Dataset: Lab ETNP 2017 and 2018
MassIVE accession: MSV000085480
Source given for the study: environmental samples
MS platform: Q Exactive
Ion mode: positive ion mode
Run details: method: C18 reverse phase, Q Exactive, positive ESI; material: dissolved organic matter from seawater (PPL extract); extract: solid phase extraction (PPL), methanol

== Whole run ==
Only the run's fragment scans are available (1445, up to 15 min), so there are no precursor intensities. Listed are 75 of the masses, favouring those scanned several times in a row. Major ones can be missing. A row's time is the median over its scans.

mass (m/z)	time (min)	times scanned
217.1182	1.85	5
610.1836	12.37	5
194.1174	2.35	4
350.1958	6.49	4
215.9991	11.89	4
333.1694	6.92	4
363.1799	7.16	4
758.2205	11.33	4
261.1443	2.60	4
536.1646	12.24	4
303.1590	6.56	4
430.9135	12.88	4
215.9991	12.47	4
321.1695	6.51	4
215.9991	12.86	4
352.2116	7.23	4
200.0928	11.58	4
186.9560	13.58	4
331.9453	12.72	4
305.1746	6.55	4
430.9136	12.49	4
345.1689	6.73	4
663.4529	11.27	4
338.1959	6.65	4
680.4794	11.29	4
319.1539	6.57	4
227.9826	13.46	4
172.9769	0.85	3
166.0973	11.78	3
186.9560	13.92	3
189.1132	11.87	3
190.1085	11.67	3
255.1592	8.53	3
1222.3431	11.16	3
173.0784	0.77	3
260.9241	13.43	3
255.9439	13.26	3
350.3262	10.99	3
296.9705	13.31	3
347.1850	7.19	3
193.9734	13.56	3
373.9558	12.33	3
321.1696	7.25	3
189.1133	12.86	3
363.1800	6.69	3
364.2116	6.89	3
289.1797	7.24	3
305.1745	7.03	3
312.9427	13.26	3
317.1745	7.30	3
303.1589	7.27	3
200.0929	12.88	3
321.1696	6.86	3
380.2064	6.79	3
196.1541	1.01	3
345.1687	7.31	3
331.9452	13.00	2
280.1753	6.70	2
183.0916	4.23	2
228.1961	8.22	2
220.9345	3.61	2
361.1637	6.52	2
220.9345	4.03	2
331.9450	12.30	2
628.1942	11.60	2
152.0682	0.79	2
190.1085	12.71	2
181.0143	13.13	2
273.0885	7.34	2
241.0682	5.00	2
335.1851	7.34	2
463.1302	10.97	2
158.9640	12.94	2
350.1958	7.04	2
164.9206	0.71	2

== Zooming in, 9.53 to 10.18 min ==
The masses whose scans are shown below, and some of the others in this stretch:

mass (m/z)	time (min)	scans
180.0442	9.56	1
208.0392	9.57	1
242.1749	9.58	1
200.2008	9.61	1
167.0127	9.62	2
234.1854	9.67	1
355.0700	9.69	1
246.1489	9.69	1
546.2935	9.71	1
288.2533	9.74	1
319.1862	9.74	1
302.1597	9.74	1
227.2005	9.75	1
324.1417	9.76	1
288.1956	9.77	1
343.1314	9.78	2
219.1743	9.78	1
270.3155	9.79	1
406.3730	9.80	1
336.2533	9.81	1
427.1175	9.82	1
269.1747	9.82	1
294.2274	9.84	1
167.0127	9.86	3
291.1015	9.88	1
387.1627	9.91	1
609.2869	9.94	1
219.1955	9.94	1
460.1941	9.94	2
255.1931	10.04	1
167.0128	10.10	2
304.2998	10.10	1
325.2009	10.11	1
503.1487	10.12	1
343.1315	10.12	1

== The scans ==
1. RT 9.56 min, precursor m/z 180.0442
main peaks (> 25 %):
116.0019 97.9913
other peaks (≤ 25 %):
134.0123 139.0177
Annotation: Probably not a sample metabolite as such: calcium adduct ion, CaC6H10N3O+. (p = 0.90)

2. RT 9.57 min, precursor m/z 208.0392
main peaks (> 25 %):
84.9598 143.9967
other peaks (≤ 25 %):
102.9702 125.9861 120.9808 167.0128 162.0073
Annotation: Probably not a sample metabolite as such: calcium adduct ion, CaC7H10N3O2+. (p = 0.80)

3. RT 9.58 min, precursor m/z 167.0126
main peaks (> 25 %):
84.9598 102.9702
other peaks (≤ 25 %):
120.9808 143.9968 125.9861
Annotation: Reads as inorganic or metal-containing ion. (p = 0.80)

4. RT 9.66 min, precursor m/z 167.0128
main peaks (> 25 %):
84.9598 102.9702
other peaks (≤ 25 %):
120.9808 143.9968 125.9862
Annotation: Reads as inorganic or metal-containing ion. (p = 0.80)

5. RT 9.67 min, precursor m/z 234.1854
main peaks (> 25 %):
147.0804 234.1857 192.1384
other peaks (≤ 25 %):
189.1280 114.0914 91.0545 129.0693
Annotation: Ion C15H24NO+, likely [M+H]+ of C15H23NO; structure open. (p = 0.97).
Annotated peaks:
  234.1857 C15H24NO+ precursor
  192.1384 C12H18NO+ loss of C3H6
  189.1280 C13H17O+ loss of C2H7N
  147.0804 C10H11O+ loss of C5H13N
  114.0914 C6H12NO+
  91.0545 C7H7+

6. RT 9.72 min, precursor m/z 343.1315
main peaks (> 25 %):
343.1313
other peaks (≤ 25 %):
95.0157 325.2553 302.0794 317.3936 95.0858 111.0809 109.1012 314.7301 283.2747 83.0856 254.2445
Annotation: Low-mass fragments fit 111.0809 C7H11O+, 109.1012 C8H13+, 95.0858 C7H11+, 83.0856 C6H11+.

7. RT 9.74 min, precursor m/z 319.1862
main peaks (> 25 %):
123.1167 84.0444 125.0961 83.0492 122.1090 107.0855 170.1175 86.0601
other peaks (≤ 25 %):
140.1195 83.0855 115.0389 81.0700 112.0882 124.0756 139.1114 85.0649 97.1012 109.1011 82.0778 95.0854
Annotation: Ion C14H27N2O6+, likely [M+NH4]+ of C14H23NO6; structure open. Another ion of the same compound would help confirm this. (p = 0.90).
Annotated peaks:
  170.1175 C9H16NO2+
  139.1114 C9H15O+
  125.0961 C8H13O+
  124.0756 C7H10NO+
  123.1167 C9H15+
  115.0389 C5H7O3+
  109.1011 C8H13+
  107.0855 C8H11+
  97.1012 C7H13+
  95.0854 C7H11+
  86.0601 C4H8NO+
  85.0649 C5H9O+
  84.0444 C4H6NO+
  83.0855 C6H11+
  83.0492 C5H7O+
  81.0700 C6H9+

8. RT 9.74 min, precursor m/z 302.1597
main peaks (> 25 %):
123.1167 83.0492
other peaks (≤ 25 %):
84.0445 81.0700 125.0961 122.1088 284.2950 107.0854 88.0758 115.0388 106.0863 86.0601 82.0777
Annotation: Appears at about the same time as scan 7, and together they fit one molecule, C14H23NO6, as [M+NH4]+ there and [M+H]+ here. The ion is then C14H24NO6+.
Annotated peaks:
  125.0961 C8H13O+
  123.1167 C9H15+
  115.0388 C5H7O3+
  107.0854 C8H11+
  106.0863 C4H12NO2+
  88.0758 C4H10NO+
  86.0601 C4H8NO+
  84.0445 C4H6NO+
  83.0492 C5H7O+
  81.0700 C6H9+

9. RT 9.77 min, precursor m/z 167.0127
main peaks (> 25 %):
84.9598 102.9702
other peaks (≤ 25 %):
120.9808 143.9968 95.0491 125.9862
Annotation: Reads as inorganic or metal-containing ion. (p = 0.80)

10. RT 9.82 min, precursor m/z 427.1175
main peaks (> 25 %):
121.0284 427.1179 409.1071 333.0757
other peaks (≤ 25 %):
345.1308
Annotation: Tentative composition C26H19O6+. (p = 0.56).
Annotated peaks:
  427.1179 C26H19O6+ precursor
  409.1071 C26H17O5+ loss of H2O
  333.0757 C20H13O5+ loss of C6H6O
  121.0284 C7H5O2+

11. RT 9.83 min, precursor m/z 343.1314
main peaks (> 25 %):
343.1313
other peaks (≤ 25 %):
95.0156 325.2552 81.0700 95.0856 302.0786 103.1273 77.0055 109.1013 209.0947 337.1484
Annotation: Low-mass fragments fit 109.1013 C8H13+, 95.0856 C7H11+, 81.0700 C6H9+.

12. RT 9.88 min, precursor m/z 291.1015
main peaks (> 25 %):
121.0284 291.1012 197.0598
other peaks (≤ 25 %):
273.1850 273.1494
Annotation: Ion C19H15O3+, likely [M+H]+ of C19H14O3; structure open. (p = 0.97). Likely class: Benzene and substituted derivatives.
Annotated peaks:
  291.1012 C19H15O3+ precursor
  197.0598 C13H9O2+ loss of C6H6O
  121.0284 C7H5O2+
Chance of each structure for C19H14O3 [M+H]+:
  (4-hydroxyphenyl)-(4-phenoxyphenyl)methanone, O=C(c1ccc(O)cc1)c1ccc(Oc2ccccc2)cc1, p=0.13
  (4-hydroxyphenyl)-[4-(4-hydroxyphenyl)phenyl]methanone, O=C(c1ccc(O)cc1)c1ccc(-c2ccc(O)cc2)cc1, p=0.09
  (2-hydroxyphenyl)-(4-phenoxyphenyl)methanone, O=C(c1ccc(Oc2ccccc2)cc1)c1ccccc1O, p=0.07
  (4-hydroxyphenyl)-(4-hydroxy-3-phenylphenyl)methanone, O=C(c1ccc(O)cc1)c1ccc(O)c(-c2ccccc2)c1, p=0.03
  something else, p=0.68

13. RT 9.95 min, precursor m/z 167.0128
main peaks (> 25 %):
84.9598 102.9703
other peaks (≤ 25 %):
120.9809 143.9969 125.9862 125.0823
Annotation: Reads as inorganic or metal-containing ion. (p = 0.80)

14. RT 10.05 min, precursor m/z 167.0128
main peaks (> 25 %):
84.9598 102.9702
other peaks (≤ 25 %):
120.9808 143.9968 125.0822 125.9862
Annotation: Reads as inorganic or metal-containing ion. (p = 0.80)

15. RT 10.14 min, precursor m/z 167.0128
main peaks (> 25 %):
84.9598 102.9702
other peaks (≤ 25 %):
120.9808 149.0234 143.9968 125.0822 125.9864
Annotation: Reads as inorganic or metal-containing ion. (p = 0.80)

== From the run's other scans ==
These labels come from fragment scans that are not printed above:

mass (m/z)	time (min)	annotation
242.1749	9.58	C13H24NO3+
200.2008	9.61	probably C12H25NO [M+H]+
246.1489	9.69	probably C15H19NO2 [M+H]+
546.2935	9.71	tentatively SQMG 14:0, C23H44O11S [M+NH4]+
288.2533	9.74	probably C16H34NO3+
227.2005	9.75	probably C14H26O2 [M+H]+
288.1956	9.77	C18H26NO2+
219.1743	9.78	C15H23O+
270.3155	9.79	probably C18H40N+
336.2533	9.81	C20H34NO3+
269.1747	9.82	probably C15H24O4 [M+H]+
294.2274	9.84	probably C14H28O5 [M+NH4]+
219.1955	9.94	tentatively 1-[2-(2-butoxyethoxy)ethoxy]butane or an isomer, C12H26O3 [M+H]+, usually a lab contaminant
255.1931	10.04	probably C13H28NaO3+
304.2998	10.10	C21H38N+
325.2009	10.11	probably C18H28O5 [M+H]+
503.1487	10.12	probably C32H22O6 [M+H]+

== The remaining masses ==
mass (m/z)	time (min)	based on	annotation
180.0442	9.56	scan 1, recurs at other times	probably a calcium adduct ion (perhaps background, or a peak's tail)
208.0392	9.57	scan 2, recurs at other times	probably a calcium adduct ion (perhaps background, or a peak's tail)
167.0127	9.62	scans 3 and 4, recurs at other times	probably an inorganic or metal-containing ion (perhaps background, or a peak's tail)
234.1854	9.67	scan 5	probably C15H23NO [M+H]+
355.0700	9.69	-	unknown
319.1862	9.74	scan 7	probably C14H23NO6 [M+NH4]+
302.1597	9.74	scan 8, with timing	probably [M+H]+ of the molecule that gives 319.1862 (C14H23NO6)
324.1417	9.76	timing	probably [M+Na]+ of the molecule that gives 319.1862 (C14H23NO6)
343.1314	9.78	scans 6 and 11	unknown
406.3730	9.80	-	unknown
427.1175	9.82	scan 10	tentatively C26H19O6+
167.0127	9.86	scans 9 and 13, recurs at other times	probably an inorganic or metal-containing ion (perhaps background, or a peak's tail)
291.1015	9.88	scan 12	probably C19H14O3 [M+H]+
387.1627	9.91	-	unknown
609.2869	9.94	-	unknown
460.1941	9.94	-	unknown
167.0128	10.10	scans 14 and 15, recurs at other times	probably an inorganic or metal-containing ion (perhaps background, or a peak's tail)
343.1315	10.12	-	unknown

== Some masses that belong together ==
- At 9.74 min, 3 masses probably come from one molecule, C14H23NO6: 319.1862 [M+NH4]+, 302.1597 [M+H]+ and 324.1417 [M+Na]+.